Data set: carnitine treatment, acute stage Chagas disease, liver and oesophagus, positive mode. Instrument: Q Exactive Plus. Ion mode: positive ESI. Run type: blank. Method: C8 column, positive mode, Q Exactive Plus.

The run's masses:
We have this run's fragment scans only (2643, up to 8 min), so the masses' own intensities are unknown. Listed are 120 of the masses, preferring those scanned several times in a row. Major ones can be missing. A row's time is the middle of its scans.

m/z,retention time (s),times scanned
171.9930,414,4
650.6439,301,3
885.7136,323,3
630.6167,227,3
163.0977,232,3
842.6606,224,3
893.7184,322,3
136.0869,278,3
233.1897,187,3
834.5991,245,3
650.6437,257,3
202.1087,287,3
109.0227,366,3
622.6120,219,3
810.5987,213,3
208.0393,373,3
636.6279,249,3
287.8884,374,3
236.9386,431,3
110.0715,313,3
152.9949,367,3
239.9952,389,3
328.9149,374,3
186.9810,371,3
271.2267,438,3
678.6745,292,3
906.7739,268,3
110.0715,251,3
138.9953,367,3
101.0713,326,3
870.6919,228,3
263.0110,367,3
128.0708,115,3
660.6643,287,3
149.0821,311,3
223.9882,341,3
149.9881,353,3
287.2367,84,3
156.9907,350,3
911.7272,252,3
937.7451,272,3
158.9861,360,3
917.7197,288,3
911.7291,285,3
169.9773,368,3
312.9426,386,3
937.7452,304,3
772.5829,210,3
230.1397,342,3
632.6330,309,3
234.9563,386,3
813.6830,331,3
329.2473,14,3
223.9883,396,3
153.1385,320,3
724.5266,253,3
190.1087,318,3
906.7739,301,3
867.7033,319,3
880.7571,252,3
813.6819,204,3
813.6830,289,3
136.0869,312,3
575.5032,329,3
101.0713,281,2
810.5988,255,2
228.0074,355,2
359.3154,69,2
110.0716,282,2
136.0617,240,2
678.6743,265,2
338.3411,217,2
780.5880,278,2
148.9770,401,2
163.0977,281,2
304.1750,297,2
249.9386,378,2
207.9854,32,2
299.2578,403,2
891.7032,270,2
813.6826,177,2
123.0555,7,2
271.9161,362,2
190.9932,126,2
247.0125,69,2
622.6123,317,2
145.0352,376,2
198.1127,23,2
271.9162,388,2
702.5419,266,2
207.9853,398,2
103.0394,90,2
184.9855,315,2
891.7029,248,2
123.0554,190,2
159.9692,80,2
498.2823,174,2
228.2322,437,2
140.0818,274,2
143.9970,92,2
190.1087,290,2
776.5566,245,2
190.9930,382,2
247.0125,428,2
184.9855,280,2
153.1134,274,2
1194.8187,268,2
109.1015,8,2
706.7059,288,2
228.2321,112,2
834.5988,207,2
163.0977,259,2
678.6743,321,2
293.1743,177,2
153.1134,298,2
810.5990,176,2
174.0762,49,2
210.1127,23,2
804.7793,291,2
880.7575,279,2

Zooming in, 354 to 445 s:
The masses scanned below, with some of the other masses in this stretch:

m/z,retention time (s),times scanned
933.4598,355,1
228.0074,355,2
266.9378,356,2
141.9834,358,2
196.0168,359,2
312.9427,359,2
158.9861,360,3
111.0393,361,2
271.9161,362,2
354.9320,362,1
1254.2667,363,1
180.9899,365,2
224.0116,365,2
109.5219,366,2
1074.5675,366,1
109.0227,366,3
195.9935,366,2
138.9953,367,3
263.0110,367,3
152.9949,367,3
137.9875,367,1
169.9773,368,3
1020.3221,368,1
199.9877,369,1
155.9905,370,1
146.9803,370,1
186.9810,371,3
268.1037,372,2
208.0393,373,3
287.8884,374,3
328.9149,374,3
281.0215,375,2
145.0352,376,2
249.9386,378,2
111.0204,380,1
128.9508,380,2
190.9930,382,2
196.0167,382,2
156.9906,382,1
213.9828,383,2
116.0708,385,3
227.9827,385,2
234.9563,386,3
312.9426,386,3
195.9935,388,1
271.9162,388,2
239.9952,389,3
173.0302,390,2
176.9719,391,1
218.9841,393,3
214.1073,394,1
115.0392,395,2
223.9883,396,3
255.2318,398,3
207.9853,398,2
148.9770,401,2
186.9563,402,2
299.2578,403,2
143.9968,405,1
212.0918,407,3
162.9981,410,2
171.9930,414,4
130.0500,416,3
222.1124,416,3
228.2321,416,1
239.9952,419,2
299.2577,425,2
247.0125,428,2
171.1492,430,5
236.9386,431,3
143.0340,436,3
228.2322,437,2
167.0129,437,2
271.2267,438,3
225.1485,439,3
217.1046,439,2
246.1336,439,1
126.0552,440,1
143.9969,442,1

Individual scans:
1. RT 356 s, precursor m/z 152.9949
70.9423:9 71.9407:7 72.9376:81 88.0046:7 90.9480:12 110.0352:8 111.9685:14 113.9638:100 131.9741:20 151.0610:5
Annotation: Likely inorganic or metal-containing ion.

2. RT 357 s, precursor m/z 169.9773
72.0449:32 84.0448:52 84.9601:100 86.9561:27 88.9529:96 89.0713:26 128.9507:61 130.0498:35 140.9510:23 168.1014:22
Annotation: Likely inorganic or metal-containing ion. A better scan would help confirm this.

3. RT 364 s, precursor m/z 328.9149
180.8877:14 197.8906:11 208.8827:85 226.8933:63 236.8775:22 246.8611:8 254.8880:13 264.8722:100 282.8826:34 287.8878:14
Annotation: Likely inorganic or metal-containing ion.

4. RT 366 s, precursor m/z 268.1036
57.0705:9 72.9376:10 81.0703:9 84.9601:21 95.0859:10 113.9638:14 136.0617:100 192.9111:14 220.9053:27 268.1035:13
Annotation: Fragments: 95.0859 C7H11+, 81.0703 C6H9+, 57.0705 C4H9+. [M+H]+ of C10H13N5O4; a weak lead is Adenosine, Nc1ncnc2c1ncn2C1OC(CO)C(O)C1O or something close to it.
Candidates for C10H13N5O4 [M+H]+, with the chance of each:
Adenosine, Nc1ncnc2c1ncn2C1OC(CO)C(O)C1O, p=11%
none of these, p=89%

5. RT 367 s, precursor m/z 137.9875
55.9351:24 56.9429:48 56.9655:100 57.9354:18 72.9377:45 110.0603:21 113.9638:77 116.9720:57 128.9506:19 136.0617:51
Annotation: Likely inorganic or metal-containing ion. A better scan would help confirm this.

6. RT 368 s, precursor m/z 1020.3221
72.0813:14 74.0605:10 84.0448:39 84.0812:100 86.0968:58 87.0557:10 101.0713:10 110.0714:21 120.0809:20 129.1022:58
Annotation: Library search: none. No confident formula. Low-mass fragments fit 129.1022 C6H13N2O+, 110.0714 C5H8N3+, 86.0968 C5H12N+, 84.0812 C5H10N+, 84.0448 C4H6NO+. Possible markers: 110.0714 (histidine immonium), 86.0968 (leucine or isoleucine immonium), 84.0812 (lysine or pipecolate immonium).

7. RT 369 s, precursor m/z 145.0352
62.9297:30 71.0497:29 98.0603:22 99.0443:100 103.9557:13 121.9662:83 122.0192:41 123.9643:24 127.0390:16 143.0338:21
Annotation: Likely inorganic or metal-containing ion. A better scan would help confirm this.

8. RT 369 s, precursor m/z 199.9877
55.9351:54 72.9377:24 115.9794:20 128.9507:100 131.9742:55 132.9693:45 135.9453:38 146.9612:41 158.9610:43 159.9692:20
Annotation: Likely inorganic or metal-containing ion.

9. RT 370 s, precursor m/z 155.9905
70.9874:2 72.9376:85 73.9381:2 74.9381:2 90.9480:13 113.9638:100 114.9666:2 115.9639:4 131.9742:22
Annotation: Likely inorganic or metal-containing ion.

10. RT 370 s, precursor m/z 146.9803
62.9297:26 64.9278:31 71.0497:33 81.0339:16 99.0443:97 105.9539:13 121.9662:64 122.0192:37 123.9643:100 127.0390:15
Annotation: Likely inorganic or metal-containing ion. A better scan would help confirm this.

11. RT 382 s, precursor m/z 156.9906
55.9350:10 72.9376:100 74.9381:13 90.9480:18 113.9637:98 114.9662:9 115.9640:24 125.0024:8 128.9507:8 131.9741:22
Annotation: Likely inorganic or metal-containing ion.

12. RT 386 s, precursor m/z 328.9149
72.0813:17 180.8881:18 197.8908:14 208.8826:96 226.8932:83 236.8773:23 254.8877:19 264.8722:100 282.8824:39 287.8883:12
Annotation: Likely inorganic or metal-containing ion.

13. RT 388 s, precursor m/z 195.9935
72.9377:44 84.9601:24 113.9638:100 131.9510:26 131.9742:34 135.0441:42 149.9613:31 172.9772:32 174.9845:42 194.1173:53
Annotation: Likely inorganic or metal-containing ion.

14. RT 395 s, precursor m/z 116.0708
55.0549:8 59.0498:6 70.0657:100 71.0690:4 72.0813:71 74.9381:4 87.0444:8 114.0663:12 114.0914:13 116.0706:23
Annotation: Fragment formulas: 72.0813 C4H10N+, 70.0657 C4H8N+. [M+H]+ of C5H9NO2; best candidate, uncertain: Proline, O=C(O)C1CCCN1. Likely class: Carboxylic acids and derivatives.
Candidates for C5H9NO2 [M+H]+, with the chance of each:
Proline, O=C(O)C1CCCN1, p=68%
2-imino-3-methylbutanoic acid, CC(C)C(=N)C(=O)O, p=4%
2-(prop-1-enylamino)acetic acid, CC=CNCC(=O)O, p=3%
none of these, p=25%

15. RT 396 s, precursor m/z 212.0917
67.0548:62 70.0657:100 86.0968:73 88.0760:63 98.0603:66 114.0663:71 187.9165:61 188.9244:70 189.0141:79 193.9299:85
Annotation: Assigned ions: 98.0603 C5H8NO+, 88.0760 C4H10NO+, 70.0657 C4H8N+, 67.0548 C5H7+. Tentative composition C10H14NO4+.

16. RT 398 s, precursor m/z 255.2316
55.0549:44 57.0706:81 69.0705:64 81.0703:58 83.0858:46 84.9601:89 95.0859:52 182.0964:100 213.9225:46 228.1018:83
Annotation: Assigned product ions: 81.0703 C6H9+, 69.0705 C5H9+, 57.0706 C4H9+. Ion formula C16H31O2+; adduct and structure open. Some main peaks are unassigned, so the spectrum may be mixed.

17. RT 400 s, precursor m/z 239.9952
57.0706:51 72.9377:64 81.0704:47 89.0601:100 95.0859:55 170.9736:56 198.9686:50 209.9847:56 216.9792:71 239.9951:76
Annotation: Likely inorganic or metal-containing ion.

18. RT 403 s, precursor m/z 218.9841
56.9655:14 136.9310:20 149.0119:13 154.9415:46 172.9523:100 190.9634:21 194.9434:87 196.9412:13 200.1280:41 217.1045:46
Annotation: Likely inorganic or metal-containing ion. A better scan would help confirm this.

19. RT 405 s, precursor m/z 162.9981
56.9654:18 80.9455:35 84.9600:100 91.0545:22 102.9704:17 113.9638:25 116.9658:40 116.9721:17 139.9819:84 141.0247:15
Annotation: Likely inorganic or metal-containing ion.

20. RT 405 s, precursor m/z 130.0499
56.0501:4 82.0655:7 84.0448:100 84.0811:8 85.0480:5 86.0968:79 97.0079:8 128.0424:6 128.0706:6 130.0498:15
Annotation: Fragment formulas: 84.0448 C4H6NO+, 56.0501 C3H6N+. Likely Pyroglutamic acid, O=C1CCC(C(=O)O)N1 or a close isomer (C5H7NO3, [M+H]+).
Candidates for C5H7NO3 [M+H]+, with the chance of each:
Pyroglutamic acid, O=C1CCC(C(=O)O)N1, p=41%
4-hydroxy-2,3-dihydro-1H-pyrrole-2-carboxylic acid, O=C(O)C1CC(O)=CN1, p=3%
none of these, p=56%

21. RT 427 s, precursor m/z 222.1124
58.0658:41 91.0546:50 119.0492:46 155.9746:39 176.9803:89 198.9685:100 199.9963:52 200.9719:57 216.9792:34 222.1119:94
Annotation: Tentative composition C12H16NO3+. The call may need more than this one scan.

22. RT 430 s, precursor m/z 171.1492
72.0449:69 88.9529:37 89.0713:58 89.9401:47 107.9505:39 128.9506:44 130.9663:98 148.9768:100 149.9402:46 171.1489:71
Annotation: Peaks explained: 89.0713 C3H9N2O+, 72.0449 C3H6NO+. Ion formula C9H19N2O+; adduct and structure open. Some main peaks are unassigned, so the spectrum may be mixed.

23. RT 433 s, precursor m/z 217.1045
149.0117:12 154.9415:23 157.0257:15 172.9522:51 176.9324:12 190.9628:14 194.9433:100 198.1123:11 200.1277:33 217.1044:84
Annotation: Likely inorganic or metal-containing ion. A better scan would help confirm this.

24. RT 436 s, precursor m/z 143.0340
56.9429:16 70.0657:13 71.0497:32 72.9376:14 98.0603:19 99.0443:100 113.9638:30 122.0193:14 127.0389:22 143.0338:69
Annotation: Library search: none. No confident formula. Losses from the precursor: CO2 to 99.0443. Low-mass fragments fit 127.0389 C6H7O3+, 99.0443 C5H7O2+, 71.0497 C4H7O+.

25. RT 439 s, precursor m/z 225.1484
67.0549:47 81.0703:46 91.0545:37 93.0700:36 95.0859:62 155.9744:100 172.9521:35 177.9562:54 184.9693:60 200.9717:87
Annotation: Tentative composition C13H21O3+. A better scan would help confirm this. Some main peaks are unassigned, so the spectrum may be mixed.

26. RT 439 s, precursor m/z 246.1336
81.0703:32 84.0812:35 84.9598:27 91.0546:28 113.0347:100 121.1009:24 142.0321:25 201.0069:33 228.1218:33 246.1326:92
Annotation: Tentative composition C11H20NO5+. Another ion of the same compound would help confirm this.

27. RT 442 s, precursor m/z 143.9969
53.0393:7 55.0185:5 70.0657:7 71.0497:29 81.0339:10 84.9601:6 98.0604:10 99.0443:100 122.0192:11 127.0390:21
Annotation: Likely inorganic or metal-containing ion. A better scan would help confirm this.

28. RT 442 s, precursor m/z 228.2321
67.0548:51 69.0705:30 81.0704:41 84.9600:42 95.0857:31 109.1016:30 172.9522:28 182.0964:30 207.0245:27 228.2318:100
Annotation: Peaks explained: 95.0857 C7H11+, 81.0704 C6H9+, 67.0548 C5H7+. Tentative composition C14H30NO+.

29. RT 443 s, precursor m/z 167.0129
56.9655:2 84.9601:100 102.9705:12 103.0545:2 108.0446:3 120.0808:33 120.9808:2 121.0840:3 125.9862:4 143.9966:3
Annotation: Likely calcium adduct ion: CaC5H7N2O2+.

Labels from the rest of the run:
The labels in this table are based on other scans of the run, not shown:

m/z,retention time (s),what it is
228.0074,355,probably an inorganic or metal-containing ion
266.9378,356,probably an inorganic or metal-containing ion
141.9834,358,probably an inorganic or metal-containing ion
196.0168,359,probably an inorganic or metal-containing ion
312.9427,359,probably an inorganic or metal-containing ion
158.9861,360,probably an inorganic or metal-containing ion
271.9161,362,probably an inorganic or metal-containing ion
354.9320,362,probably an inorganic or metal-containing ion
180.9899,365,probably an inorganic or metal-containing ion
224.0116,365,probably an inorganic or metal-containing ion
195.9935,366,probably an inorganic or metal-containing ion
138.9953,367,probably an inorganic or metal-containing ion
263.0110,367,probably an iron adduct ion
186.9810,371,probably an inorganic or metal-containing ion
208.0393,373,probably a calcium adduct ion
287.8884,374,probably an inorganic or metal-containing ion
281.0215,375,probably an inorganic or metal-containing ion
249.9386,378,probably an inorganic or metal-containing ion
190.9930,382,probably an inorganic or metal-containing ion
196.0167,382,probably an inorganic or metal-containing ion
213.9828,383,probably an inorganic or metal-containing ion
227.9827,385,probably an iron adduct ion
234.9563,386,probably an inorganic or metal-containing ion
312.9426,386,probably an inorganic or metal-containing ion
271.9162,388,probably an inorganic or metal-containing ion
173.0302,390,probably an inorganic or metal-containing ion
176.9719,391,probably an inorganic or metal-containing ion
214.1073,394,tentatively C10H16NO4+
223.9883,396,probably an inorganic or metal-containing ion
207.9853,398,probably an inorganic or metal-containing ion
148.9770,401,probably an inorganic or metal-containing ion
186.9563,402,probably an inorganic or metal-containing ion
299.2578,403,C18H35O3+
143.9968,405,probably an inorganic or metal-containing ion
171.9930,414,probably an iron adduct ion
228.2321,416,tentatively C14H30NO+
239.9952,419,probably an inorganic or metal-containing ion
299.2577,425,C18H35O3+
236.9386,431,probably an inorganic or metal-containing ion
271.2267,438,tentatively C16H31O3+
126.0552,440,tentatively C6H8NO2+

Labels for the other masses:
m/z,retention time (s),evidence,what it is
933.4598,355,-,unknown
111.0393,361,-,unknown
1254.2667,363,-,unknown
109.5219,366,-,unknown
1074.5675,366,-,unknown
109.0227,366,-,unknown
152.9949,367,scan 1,probably an inorganic or metal-containing ion
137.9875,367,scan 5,probably an inorganic or metal-containing ion
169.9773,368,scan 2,probably an inorganic or metal-containing ion
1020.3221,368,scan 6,unknown
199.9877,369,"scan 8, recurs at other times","probably an inorganic or metal-containing ion (perhaps background, or a peak's tail)"
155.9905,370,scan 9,probably an inorganic or metal-containing ion
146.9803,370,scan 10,probably an inorganic or metal-containing ion
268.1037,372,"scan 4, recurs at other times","tentatively Adenosine or an isomer, C10H13N5O4 [M+H]+ (perhaps background, or a peak's tail)"
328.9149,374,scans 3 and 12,probably an inorganic or metal-containing ion
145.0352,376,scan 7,probably an inorganic or metal-containing ion
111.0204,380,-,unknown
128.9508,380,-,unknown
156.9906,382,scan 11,probably an inorganic or metal-containing ion
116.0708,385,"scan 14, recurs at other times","tentatively Proline, C5H9NO2 [M+H]+ (perhaps background, or a peak's tail)"
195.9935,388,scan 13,probably an inorganic or metal-containing ion
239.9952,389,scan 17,probably an inorganic or metal-containing ion
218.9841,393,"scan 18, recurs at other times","probably an inorganic or metal-containing ion (perhaps background, or a peak's tail)"
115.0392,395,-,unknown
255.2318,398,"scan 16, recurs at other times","probably C16H31O2+ (the spectrum may be mixed) (perhaps background, or a peak's tail)"
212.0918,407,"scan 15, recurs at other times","tentatively C10H14NO4+ (perhaps background, or a peak's tail)"
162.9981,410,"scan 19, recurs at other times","probably an inorganic or metal-containing ion (perhaps background, or a peak's tail)"
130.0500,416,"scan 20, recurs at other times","likely Pyroglutamic acid or an isomer, C5H7NO3 [M+H]+ (perhaps background, or a peak's tail)"
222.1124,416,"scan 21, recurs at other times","tentatively C12H16NO3+ (perhaps background, or a peak's tail)"
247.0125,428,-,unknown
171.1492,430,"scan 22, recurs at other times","probably C9H19N2O+ (the spectrum may be mixed) (perhaps background, or a peak's tail)"
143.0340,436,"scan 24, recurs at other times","unknown (perhaps background, or a peak's tail)"
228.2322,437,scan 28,tentatively C14H30NO+
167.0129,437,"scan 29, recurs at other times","probably a calcium adduct ion (perhaps background, or a peak's tail)"
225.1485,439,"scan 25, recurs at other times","tentatively C13H21O3+ (the spectrum may be mixed) (perhaps background, or a peak's tail)"
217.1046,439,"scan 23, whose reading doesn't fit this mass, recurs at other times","unknown (perhaps background, or a peak's tail)"
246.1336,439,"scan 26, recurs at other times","tentatively C11H20NO5+ (perhaps background, or a peak's tail)"
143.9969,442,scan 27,probably an inorganic or metal-containing ion